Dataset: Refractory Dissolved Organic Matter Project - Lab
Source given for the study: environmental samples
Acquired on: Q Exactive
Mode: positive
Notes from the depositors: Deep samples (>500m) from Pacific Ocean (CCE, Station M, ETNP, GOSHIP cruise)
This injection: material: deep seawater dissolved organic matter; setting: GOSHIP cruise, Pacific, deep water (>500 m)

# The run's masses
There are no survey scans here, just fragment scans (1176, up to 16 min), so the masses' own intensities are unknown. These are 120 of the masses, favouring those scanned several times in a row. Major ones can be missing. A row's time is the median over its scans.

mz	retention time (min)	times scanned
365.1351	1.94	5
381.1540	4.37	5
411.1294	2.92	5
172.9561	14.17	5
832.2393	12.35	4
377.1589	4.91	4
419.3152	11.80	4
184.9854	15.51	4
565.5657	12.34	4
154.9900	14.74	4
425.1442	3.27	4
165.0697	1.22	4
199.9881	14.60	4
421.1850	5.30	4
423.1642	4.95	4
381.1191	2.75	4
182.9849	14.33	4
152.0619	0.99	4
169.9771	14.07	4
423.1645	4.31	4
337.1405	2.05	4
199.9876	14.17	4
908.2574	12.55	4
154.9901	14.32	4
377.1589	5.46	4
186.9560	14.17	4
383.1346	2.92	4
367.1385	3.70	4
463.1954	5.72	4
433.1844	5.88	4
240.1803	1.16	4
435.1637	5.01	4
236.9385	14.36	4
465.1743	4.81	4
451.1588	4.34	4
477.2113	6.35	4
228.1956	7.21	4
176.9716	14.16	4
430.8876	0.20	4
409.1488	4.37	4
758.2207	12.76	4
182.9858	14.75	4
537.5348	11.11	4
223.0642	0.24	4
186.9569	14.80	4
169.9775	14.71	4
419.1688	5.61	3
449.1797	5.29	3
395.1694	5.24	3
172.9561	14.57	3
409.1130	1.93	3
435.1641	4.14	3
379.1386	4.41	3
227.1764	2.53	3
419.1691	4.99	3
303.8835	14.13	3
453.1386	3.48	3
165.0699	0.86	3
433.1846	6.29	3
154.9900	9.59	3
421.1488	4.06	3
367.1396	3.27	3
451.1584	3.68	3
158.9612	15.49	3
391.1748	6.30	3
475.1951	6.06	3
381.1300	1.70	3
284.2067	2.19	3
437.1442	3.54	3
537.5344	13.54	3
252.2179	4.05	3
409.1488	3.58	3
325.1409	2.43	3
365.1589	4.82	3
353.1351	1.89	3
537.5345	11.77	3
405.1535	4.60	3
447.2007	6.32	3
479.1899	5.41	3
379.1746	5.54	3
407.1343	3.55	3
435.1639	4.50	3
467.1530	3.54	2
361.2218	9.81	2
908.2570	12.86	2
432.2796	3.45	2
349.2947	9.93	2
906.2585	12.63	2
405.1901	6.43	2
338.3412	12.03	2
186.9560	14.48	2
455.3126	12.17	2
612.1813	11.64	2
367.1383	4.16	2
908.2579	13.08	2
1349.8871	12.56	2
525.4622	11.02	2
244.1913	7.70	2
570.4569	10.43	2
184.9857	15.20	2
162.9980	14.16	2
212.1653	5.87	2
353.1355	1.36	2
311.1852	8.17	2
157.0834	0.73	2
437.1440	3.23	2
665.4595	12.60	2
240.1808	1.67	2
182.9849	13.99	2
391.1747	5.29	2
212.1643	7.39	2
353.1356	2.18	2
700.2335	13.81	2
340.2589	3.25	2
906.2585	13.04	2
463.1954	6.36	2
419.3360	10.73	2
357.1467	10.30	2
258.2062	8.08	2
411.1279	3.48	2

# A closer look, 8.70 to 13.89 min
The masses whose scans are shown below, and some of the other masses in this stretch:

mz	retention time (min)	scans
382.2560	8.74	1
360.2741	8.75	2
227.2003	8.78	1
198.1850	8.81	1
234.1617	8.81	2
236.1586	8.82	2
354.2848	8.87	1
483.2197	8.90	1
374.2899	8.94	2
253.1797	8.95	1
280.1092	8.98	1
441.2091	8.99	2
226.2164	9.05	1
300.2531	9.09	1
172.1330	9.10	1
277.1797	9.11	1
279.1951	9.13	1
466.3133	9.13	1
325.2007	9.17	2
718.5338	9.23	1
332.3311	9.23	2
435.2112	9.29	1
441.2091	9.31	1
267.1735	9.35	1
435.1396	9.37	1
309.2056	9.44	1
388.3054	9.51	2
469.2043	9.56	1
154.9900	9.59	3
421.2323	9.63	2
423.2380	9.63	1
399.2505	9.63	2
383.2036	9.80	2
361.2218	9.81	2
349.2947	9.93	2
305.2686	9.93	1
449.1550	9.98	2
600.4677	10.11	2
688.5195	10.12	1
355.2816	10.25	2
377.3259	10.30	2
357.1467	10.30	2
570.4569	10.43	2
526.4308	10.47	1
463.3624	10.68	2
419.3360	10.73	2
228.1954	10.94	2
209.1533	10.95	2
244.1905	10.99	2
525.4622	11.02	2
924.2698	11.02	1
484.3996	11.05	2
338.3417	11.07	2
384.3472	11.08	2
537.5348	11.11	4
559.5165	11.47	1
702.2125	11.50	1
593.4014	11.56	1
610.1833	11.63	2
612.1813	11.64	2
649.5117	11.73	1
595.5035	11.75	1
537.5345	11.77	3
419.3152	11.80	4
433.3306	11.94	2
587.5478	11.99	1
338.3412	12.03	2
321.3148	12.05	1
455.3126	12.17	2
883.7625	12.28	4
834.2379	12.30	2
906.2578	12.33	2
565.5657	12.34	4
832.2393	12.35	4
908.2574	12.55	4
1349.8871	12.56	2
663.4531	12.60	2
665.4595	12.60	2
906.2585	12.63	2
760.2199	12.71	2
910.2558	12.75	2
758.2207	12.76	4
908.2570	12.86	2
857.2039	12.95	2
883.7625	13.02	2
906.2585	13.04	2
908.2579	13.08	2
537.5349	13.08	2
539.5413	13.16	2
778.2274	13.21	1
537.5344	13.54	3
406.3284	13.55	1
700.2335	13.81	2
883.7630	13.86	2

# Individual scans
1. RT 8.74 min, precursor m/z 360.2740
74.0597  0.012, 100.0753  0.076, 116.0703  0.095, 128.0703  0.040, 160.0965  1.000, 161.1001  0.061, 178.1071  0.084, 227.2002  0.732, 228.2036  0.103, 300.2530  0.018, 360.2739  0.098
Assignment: The ion is C19H38NO5+.
Peak assignments: m/z 100.0753 C5H10NO+; m/z 116.0703 C5H10NO2+; m/z 160.0965 C7H14NO3+; m/z 178.1071 C7H16NO4+; m/z 227.2002 C14H27O2+; m/z 360.2739 C19H38NO5+ precursor

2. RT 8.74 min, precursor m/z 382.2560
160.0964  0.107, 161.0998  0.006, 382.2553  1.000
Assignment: C19H37NNaO5+; most likely C19H37NO5 as [M+Na]+. No structure assigned. This ion alone may not settle the call.
Peak assignments: m/z 160.0964 C7H14NO3+; m/z 382.2553 C19H37NNaO5+ precursor

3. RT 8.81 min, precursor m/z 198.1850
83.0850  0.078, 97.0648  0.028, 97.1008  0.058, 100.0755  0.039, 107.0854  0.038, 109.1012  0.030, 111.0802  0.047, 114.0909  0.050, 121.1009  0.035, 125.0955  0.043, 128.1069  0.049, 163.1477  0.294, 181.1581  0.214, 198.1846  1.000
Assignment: The ion is C12H24NO+. May be an in-source fragment.
Peak assignments: m/z 83.0850 C6H11+; m/z 97.0648 C6H9O+; m/z 97.1008 C7H13+; m/z 100.0755 C5H10NO+ loss of C7H14; m/z 107.0854 C8H11+; m/z 109.1012 C8H13+ loss of C4H11NO; m/z 111.0802 C7H11O+ loss of C5H13N; m/z 114.0909 C6H12NO+ loss of C6H12; m/z 121.1009 C9H13+; m/z 125.0955 C8H13O+ loss of C4H11N; m/z 128.1069 C7H14NO+ loss of C5H10; m/z 163.1477 C12H19+ loss of H2O + NH3; m/z 181.1581 C12H21O+ loss of NH3; m/z 198.1846 C12H24NO+ precursor

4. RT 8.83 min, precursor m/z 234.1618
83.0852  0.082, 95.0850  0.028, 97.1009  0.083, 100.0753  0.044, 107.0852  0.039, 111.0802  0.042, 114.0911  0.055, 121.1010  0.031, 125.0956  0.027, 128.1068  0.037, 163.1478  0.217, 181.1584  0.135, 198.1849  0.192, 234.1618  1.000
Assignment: Ion formula probably C12H25ClNO+.
Peak assignments: m/z 83.0852 C6H11+; m/z 95.0850 C7H11+; m/z 97.1009 C7H13+; m/z 100.0753 C5H10NO+; m/z 107.0852 C8H11+; m/z 111.0802 C7H11O+; m/z 114.0911 C6H12NO+; m/z 121.1010 C9H13+; m/z 125.0956 C8H13O+; m/z 128.1068 C7H14NO+; m/z 198.1849 C12H24NO+ loss of HCl; m/z 234.1618 C12H25ClNO+ precursor

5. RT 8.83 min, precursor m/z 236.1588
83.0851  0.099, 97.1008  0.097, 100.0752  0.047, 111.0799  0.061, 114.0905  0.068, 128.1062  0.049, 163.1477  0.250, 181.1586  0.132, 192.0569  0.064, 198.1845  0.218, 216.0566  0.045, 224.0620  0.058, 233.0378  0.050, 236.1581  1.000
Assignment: Ion formula probably C12H25ClNO+. The selected precursor is its M+2 isotope peak.

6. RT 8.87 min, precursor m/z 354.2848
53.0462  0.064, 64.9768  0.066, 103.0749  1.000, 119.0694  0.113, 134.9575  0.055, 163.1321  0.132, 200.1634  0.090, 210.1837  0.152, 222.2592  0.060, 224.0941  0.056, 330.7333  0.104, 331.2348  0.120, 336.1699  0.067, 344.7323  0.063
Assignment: C17H40NO6+; most likely C17H36O6 as [M+NH4]+. No structure assigned. A better scan would help confirm this.
Peak assignments: m/z 103.0749 C5H11O2+; m/z 119.0694 C5H11O3+; m/z 163.1321 C8H19O3+
Ranked candidates for C17H36O6 [M+NH4]+: CCCCOCCOCCOCOCCOCCOCCCC: 0.38; none of these: 0.62

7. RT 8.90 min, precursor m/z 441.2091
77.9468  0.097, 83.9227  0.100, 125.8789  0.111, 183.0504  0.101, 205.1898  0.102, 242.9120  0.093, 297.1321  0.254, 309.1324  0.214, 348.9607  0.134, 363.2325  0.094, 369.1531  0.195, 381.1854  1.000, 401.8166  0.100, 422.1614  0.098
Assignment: C20H34NaO9+; most likely C20H34O9 as [M+Na]+. No structure assigned. A better scan would help confirm this.
Peak assignments: m/z 297.1321 C15H21O6+; m/z 381.1854 C18H30NaO7+ loss of C2H4O2

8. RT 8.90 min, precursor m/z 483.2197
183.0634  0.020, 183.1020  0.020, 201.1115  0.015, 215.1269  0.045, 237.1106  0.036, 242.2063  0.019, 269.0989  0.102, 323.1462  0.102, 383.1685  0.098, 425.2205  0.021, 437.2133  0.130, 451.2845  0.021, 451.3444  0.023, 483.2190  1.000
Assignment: Precursor loses CH2O2 to 437.2133.

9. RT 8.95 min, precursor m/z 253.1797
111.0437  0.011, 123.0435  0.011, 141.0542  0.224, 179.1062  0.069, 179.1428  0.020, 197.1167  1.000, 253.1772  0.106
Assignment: C15H25O3+; most likely C15H24O3 as [M+H]+. No structure assigned.
Peak assignments: m/z 141.0542 C7H9O3+; m/z 179.1062 C11H15O2+ loss of C4H10O; m/z 197.1167 C11H17O3+ loss of C4H8; m/z 253.1772 C15H25O3+ precursor

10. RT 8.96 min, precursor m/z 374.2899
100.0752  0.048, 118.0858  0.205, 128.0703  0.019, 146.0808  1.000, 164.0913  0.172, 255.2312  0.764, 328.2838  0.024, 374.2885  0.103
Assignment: C20H40NO5+; most likely C20H39NO5 as [M+H]+. No structure assigned.
Peak assignments: m/z 100.0752 C5H10NO+; m/z 118.0858 C5H12NO2+; m/z 146.0808 C6H12NO3+; m/z 164.0913 C6H14NO4+; m/z 255.2312 C16H31O2+; m/z 374.2885 C20H40NO5+ precursor
Ranked candidates for C20H39NO5 [M+H]+: CCCCCCCCCCCCCC(=O)OCCN(CCO)CC(=O)O (in silico): 0.17; none of these: 0.83

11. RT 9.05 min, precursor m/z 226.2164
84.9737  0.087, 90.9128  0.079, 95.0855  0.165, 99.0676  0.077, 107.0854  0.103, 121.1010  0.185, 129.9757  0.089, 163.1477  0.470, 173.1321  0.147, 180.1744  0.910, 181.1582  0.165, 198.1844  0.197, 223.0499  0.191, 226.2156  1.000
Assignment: The ion is C14H28NO+.
Peak assignments: m/z 95.0855 C7H11+; m/z 107.0854 C8H11+; m/z 121.1010 C9H13+; m/z 163.1477 C12H19+; m/z 180.1744 C12H22N+ loss of C2H6O; m/z 181.1582 C12H21O+ loss of C2H7N; m/z 198.1844 C12H24NO+ loss of C2H4; m/z 226.2156 C14H28NO+ precursor

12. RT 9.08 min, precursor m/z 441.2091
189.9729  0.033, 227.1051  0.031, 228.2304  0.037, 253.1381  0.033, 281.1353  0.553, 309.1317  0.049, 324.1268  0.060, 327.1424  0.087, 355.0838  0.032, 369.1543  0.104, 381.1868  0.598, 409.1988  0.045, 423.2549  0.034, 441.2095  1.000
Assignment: C20H34NaO9+; most likely C20H34O9 as [M+Na]+. No structure assigned.
Peak assignments: m/z 227.1051 C15H15O2+; m/z 281.1353 C13H22NaO5+; m/z 327.1424 C16H23O7+; m/z 381.1868 C18H30NaO7+ loss of C2H4O2; m/z 441.2095 C20H34NaO9+ precursor

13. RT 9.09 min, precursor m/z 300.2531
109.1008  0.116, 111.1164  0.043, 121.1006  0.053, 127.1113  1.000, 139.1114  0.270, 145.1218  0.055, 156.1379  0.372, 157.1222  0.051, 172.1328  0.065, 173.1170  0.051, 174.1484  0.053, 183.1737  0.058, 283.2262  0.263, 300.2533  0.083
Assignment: The ion is C17H34NO3+.
Peak assignments: m/z 109.1008 C8H13+; m/z 111.1164 C8H15+; m/z 121.1006 C9H13+; m/z 127.1113 C8H15O+; m/z 139.1114 C9H15O+; m/z 145.1218 C8H17O2+; m/z 156.1379 C9H18NO+; m/z 157.1222 C9H17O2+; m/z 172.1328 C9H18NO2+; m/z 173.1170 C9H17O3+; m/z 174.1484 C9H20NO2+; m/z 183.1737 C12H23O+; m/z 283.2262 C17H31O3+ loss of NH3; m/z 300.2533 C17H34NO3+ precursor

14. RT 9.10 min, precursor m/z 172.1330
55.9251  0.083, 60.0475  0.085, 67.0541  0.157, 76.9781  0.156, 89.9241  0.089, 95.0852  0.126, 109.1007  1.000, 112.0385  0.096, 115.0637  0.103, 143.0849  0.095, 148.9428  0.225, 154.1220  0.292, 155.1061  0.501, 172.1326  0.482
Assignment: Ion formula probably C9H18NO2+. May be an in-source fragment.
Peak assignments: m/z 67.0541 C5H7+; m/z 95.0852 C7H11+ loss of C2H7NO2; m/z 109.1007 C8H13+ loss of CH5NO2; m/z 154.1220 C9H16NO+ loss of H2O; m/z 155.1061 C9H15O2+ loss of NH3; m/z 172.1326 C9H18NO2+ precursor

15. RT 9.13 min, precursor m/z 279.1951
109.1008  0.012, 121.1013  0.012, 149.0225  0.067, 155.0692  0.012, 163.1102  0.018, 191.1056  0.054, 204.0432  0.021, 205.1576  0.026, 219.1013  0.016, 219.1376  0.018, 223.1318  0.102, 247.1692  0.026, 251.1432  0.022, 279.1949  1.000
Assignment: The ion is C17H27O3+.
Peak assignments: m/z 109.1008 C8H13+; m/z 121.1013 C9H13+; m/z 155.0692 C8H11O3+; m/z 163.1102 C11H15O+; m/z 191.1056 C12H15O2+ loss of C5H12O; m/z 205.1576 C14H21O+ loss of C3H6O2; m/z 219.1376 C14H19O2+ loss of C3H8O; m/z 223.1318 C13H19O3+ loss of C4H8; m/z 247.1692 C16H23O2+ loss of CH4O; m/z 279.1949 C17H27O3+ precursor
Ranked candidates for C17H26O3 [M+H]+: methyl 3,5-ditert-butyl-4-methoxybenzoate, COC(=O)c1cc(C(C)(C)C)c(OC)c(C(C)(C)C)c1: 0.17; 3,5-ditert-butyl-4-(methoxymethoxy)benzaldehyde, COCOc1c(C(C)(C)C)cc(C=O)cc1C(C)(C)C: 0.04; methyl 3-tert-butyl-5-methyl-2-(2-methylpropoxy)benzoate, COC(=O)c1cc(C)cc(C(C)(C)C)c1OCC(C)C: 0.03; none of these: 0.76

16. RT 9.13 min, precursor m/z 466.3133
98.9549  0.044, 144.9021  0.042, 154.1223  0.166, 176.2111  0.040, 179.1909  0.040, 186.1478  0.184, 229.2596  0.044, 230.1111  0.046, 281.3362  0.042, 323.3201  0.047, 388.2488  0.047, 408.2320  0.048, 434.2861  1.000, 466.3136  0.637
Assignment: Precursor loses CH4O to 434.2861. Fragments with one fitting formula: 154.1223 C9H16NO+. Tentative formulas, best first: C24H45NNaO6+ 0.16; C26H44NO6+ 0.08.

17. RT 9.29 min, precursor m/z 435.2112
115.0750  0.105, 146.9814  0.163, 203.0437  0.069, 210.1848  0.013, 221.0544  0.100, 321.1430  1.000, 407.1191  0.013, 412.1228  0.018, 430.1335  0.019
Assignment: C18H37NaO8P+; most likely C18H37O8P as [M+Na]+. No structure assigned.
Peak assignments: m/z 115.0750 C6H11O2+; m/z 146.9814 C2H5NaO4P+; m/z 203.0437 C6H13NaO4P+; m/z 221.0544 C6H15NaO5P+; m/z 321.1430 C12H27NaO6P+
Ranked candidates for C18H37O8P [M+Na]+: bis(2-butoxyethyl) 2-(4-oxobutoxy)ethyl phosphate, CCCCOCCOP(=O)(OCCOCCCC)OCCOCCCC=O: 0.11; CCCCOCCOP(=O)(OCCOCCCC)OCCOC(=O)CCC (in silico): 0.08; CCCCOCCOP(=O)(OCCOCCCC)OCCOC(=O)C(C)C (in silico): 0.03; none of these: 0.78

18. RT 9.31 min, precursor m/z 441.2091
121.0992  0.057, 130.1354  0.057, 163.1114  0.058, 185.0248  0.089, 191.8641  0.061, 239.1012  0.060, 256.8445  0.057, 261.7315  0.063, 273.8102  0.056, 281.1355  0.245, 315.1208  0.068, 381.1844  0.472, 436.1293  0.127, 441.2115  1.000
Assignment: Fragments with one fitting formula: 163.1114 C11H15O+.

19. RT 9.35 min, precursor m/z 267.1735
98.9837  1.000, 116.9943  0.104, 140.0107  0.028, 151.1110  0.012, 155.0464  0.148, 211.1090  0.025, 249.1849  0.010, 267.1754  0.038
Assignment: Tributyl phosphate, CCCCOP(=O)(OCCCC)OCCCC; C12H27O4P, [M+H]+. No standard was run.
Peak assignments: m/z 98.9837 H4O4P+; m/z 155.0464 C4H12O4P+
Ranked candidates for C12H27O4P [M+H]+: Tributyl phosphate, CCCCOP(=O)(OCCCC)OCCCC: 0.90; none of these: 0.10

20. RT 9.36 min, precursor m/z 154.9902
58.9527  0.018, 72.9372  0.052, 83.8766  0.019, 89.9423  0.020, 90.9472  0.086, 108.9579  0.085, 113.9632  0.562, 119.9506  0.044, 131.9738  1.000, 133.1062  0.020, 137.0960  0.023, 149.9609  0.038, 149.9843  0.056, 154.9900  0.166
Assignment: Likely inorganic or metal-containing ion.

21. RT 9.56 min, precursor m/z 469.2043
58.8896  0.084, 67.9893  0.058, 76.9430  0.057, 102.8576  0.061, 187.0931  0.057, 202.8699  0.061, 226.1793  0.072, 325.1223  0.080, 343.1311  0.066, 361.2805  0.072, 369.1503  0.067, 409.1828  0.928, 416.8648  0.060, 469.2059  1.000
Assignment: Precursor loses C2H4O2 to 409.1828.

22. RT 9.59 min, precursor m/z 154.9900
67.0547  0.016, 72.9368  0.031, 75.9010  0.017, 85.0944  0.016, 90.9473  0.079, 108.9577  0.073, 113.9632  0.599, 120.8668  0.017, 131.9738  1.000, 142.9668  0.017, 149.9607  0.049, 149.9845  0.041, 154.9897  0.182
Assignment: Likely inorganic or metal-containing ion.

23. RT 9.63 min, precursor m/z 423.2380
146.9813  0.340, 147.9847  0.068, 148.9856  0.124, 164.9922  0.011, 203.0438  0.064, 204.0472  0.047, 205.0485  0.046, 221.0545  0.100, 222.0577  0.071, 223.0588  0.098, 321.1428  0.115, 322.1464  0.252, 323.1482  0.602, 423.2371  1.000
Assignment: The ion is C18H39NaO7P+. The selected precursor is its M+2 isotope peak.

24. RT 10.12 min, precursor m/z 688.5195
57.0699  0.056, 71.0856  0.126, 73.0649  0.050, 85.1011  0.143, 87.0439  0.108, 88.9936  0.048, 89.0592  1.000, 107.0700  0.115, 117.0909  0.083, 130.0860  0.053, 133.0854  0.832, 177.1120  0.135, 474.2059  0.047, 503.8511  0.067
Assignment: C34H74NO12+; most likely C34H70O12 as [M+NH4]+. No structure assigned. Likely class: Organooxygen compounds.
Peak assignments: m/z 57.0699 C4H9+; m/z 71.0856 C5H11+; m/z 73.0649 C4H9O+; m/z 85.1011 C6H13+; m/z 87.0439 C4H7O2+; m/z 89.0592 C4H9O2+; m/z 107.0700 C4H11O3+; m/z 117.0909 C6H13O2+; m/z 133.0854 C6H13O3+; m/z 177.1120 C8H17O4+
Ranked candidates for C34H70O12 [M+NH4]+: CCCCCCCCCCCCOCCOCCOCCOCCOCCOCCOCCOCCOCCOCCOCCO: 0.56; none of these: 0.44

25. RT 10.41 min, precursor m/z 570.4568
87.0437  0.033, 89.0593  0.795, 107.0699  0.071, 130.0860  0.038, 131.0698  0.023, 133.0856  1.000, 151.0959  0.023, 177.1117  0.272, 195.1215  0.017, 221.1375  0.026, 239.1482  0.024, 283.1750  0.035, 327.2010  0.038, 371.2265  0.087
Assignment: C29H64NO9+; most likely C29H60O9 as [M+NH4]+. No structure assigned.
Peak assignments: m/z 89.0593 C4H9O2+; m/z 107.0699 C4H11O3+; m/z 133.0856 C6H13O3+; m/z 177.1117 C8H17O4+; m/z 371.2265 C16H35O9+
Ranked candidates for C29H60O9 [M+NH4]+: CCCCCCCCCCCC(C)OCCOCCOCCOCCOCCOCCOCCOCCO: 0.26; CCCCCCCCCCCCCOCCOCCOCCOCCOCCOCCOCCOCCO: 0.14; CCCCCCCCCCC(CC)OCCOCCOCCOCCOCCOCCOCCOCCO (in silico): 0.04; CCCCCCC(CCCCCC)OCCOCCOCCOCCOCCOCCOCCOCCO (in silico): 0.03; none of these: 0.53

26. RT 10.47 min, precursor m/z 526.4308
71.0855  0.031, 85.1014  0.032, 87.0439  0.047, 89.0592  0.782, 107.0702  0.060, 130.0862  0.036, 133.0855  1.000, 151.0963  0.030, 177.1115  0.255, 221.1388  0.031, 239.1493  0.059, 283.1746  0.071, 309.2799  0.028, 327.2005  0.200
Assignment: C27H60NO8+; most likely C27H56O8 as [M+NH4]+. No structure assigned.
Peak assignments: m/z 87.0439 C4H7O2+; m/z 107.0702 C4H11O3+; m/z 239.1493 C10H23O6+; m/z 283.1746 C12H27O7+; m/z 327.2005 C14H31O8+
Ranked candidates for C27H56O8 [M+NH4]+: CCCCCCCCCCCCCOCCOCCOCCOCCOCCOCCOCCO: 0.19; CCCCCCCCCCCC(C)OCCOCCOCCOCCOCCOCCOCCO (in silico): 0.10; none of these: 0.71

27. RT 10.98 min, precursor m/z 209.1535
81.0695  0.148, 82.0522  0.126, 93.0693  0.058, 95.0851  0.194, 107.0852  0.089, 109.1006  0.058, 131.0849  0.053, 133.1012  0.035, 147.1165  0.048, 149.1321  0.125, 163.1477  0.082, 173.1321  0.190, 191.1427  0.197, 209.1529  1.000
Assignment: The ion is C13H21O2+.
Peak assignments: m/z 81.0695 C6H9+; m/z 93.0693 C7H9+; m/z 95.0851 C7H11+; m/z 107.0852 C8H11+; m/z 109.1006 C8H13+; m/z 131.0849 C10H11+; m/z 133.1012 C10H13+ loss of C3H8O2; m/z 147.1165 C11H15+ loss of C2H6O2; m/z 149.1321 C11H17+ loss of C2H4O2; m/z 163.1477 C12H19+ loss of CH2O2; m/z 173.1321 C13H17+ loss of 2 H2O; m/z 191.1427 C13H19O+ loss of H2O; m/z 209.1529 C13H21O2+ precursor

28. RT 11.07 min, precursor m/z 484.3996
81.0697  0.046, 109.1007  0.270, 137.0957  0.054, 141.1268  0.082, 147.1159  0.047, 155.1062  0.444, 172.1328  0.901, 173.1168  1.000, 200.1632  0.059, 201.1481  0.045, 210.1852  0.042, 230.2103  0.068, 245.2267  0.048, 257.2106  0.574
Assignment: Ion formula probably C28H54NO5+.
Peak assignments: m/z 81.0697 C6H9+; m/z 109.1007 C8H13+; m/z 137.0957 C9H13O+; m/z 141.1268 C9H17O+; m/z 147.1159 C11H15+; m/z 155.1062 C9H15O2+; m/z 172.1328 C9H18NO2+; m/z 173.1168 C9H17O3+; m/z 200.1632 C11H22NO2+; m/z 201.1481 C11H21O3+; m/z 210.1852 C13H24NO+; m/z 230.2103 C13H28NO2+; m/z 245.2267 C18H29+; m/z 257.2106 C15H29O3+

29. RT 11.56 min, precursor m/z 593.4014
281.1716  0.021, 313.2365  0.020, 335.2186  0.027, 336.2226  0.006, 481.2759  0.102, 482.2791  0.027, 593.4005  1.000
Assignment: C32H58NaO8+; most likely C32H58O8 as [M+Na]+. No structure assigned.
Peak assignments: m/z 281.1716 C14H26NaO4+; m/z 313.2365 C18H33O4+; m/z 335.2186 C18H32NaO4+; m/z 481.2759 C24H42NaO8+; m/z 593.4005 C32H58NaO8+ precursor

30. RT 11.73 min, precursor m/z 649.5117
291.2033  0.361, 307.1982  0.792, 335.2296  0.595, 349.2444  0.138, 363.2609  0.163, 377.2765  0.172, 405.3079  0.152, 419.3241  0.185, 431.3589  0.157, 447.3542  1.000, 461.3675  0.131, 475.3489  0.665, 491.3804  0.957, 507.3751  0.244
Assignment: Tentative formulas, best first: C38H69N2O6+ 0.12.

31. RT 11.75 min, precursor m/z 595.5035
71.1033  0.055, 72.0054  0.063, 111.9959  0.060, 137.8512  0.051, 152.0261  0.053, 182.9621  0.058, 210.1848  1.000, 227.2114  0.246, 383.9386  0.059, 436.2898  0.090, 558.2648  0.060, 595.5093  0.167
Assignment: Tentative formulas, best first: C35H67N2O5+ 0.18.

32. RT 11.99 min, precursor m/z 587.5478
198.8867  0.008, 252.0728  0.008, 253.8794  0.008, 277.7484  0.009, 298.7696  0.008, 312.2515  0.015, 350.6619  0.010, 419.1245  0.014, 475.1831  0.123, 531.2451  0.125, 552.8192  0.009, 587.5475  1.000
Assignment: Ion formula probably C36H72N2NaO2+. This ion alone may not settle the call.

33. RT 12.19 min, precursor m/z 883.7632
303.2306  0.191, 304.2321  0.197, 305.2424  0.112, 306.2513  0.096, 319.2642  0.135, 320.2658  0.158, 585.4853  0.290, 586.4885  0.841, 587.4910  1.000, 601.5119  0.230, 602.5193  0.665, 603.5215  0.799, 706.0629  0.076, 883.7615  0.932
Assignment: Ion formula probably C55H102NaO6+. The selected precursor is its M+2 isotope peak.

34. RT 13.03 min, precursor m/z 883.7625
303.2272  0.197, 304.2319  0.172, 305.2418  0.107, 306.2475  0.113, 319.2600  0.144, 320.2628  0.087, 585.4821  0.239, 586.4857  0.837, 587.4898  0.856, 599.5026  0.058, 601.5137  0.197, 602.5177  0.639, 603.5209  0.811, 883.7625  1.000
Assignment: Ion formula probably C55H102NaO6+. The selected precursor is its M+2 isotope peak.

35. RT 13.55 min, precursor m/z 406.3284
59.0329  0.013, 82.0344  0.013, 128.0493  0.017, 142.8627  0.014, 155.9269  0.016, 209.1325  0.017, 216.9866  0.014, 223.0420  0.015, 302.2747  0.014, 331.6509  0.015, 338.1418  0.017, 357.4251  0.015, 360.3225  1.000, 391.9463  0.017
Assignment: The ion is C23H45NNaO3+.
Peak assignments: m/z 360.3225 C22H43NNaO+ loss of CH2O2
Ranked candidates for C23H45NO3 [M+Na]+: Serinolamide A, CCCCCCCCCCCCCC=CCCC(=O)N(C)C(CO)COC: 0.16; 11-(dodecanoylamino)undecanoic acid, CCCCCCCCCCCC(=O)NCCCCCCCCCCC(=O)O: 0.06; none of these: 0.78

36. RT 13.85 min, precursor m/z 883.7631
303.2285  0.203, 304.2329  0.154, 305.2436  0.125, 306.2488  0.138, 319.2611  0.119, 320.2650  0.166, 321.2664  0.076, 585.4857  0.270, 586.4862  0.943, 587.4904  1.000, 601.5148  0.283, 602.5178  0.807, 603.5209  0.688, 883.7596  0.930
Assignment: Ion formula probably C55H102NaO6+. The selected precursor is its M+2 isotope peak.

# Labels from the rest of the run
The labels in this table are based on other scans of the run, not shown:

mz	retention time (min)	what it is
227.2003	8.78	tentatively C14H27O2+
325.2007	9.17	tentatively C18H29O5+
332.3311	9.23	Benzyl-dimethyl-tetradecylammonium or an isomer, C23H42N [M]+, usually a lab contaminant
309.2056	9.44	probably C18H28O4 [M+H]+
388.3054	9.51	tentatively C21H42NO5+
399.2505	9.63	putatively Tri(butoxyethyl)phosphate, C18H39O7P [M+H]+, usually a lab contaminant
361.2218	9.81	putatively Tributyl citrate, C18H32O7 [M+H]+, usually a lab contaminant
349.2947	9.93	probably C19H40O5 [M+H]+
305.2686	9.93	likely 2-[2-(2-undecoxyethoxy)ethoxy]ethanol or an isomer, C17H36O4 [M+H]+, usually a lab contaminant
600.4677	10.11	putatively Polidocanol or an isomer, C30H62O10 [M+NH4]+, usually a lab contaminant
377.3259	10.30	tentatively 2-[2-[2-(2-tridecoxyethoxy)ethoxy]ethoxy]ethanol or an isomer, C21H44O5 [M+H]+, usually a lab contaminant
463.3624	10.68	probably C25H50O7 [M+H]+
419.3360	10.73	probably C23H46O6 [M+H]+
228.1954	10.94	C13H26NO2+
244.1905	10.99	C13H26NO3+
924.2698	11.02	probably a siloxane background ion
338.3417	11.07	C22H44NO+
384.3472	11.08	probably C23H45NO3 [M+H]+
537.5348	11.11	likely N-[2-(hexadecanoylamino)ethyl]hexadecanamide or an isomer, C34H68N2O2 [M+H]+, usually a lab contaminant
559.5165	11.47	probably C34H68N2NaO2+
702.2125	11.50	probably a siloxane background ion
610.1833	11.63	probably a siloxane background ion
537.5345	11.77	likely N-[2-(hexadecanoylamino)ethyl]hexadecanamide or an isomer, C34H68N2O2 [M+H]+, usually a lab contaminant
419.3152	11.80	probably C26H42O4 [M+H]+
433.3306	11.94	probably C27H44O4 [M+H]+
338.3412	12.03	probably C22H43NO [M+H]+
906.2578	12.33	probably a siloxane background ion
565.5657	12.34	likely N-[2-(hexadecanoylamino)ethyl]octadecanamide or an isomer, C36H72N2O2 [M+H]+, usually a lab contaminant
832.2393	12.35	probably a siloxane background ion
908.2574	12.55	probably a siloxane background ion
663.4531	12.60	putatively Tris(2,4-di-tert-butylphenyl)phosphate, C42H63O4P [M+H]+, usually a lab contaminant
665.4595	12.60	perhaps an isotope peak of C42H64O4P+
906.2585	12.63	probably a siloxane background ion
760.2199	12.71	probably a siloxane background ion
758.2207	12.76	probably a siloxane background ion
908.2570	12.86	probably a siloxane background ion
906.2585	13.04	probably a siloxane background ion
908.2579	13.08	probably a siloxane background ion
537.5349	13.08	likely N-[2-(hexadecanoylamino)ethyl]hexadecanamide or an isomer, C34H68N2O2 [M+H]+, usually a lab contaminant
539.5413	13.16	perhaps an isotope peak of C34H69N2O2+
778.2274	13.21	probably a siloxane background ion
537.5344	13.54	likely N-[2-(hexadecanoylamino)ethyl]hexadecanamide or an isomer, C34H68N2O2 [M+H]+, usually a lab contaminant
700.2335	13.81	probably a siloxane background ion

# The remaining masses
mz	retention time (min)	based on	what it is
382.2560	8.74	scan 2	probably C19H37NO5 [M+Na]+
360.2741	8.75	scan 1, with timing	probably [M+H]+ of the molecule that gives 382.2560 (C19H37NO5)
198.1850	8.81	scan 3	C12H24NO+
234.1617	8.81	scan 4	tentatively C12H25ClNO+
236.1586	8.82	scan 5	perhaps an isotope peak of C12H25ClNO+
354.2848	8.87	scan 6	probably C17H36O6 [M+NH4]+
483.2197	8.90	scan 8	unknown
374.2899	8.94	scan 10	probably C20H39NO5 [M+H]+
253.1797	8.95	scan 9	probably C15H24O3 [M+H]+
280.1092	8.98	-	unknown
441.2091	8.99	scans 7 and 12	probably C20H34O9 [M+Na]+
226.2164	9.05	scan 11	C14H28NO+
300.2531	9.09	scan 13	C17H34NO3+
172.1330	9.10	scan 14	tentatively C9H18NO2+
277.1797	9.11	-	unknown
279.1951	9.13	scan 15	C17H27O3+
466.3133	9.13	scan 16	unknown
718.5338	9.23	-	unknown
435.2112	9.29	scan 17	probably C18H37O8P [M+Na]+
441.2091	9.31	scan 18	unknown
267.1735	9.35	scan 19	Tributyl phosphate, C12H27O4P [M+H]+, usually a lab contaminant
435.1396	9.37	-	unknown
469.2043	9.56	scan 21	unknown
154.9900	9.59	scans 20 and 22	probably an inorganic or metal-containing ion
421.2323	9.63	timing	probably [M+Na]+ of the molecule that gives 399.2505 (putatively Tri(butoxyethyl)phosphate), usually a lab contaminant
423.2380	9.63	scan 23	perhaps an isotope peak of C18H39NaO7P+
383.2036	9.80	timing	probably [M+Na]+ of the molecule that gives 361.2218 (putatively Tributyl citrate), usually a lab contaminant
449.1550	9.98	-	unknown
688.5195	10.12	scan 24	probably C34H70O12 [M+NH4]+, in a PEG-type series, so probably a contaminant
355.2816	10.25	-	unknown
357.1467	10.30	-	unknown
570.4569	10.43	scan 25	probably C29H60O9 [M+NH4]+
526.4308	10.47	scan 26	probably C27H56O8 [M+NH4]+
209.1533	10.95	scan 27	C13H21O2+
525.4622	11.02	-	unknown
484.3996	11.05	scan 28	tentatively C28H54NO5+
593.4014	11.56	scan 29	probably C32H58O8 [M+Na]+
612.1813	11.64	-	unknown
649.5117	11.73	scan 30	unknown
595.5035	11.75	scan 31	unknown
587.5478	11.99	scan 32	tentatively C36H72N2NaO2+
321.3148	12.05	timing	probably [M+H-NH3]+ of the molecule that gives 338.3412 (C22H43NO)
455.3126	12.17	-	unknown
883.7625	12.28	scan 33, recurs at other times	perhaps an isotope peak of C55H102NaO6+ (perhaps background, or a peak's tail)
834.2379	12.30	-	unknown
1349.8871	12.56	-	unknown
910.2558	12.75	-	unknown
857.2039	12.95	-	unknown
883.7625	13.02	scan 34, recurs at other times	perhaps an isotope peak of C55H102NaO6+ (perhaps background, or a peak's tail)
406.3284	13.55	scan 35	C23H45NNaO3+
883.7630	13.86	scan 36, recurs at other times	perhaps an isotope peak of C55H102NaO6+ (perhaps background, or a peak's tail)

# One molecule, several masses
- At 8.74 min, 2 masses probably come from one molecule, C19H37NO5: 382.2560 [M+Na]+ and 360.2741 [M+H]+.
- At 9.63 min, 2 masses probably come from one molecule, putatively Tri(butoxyethyl)phosphate (C18H39O7P), usually a lab contaminant: 399.2505 [M+H]+ and 421.2323 [M+Na]+.
- At 9.81 min, 2 masses probably come from one molecule, putatively Tributyl citrate (C18H32O7), usually a lab contaminant: 361.2218 [M+H]+ and 383.2036 [M+Na]+.
- At 12.03 min, 2 masses probably come from one molecule, C22H43NO: 338.3412 [M+H]+ and 321.3148 [M+H-NH3]+.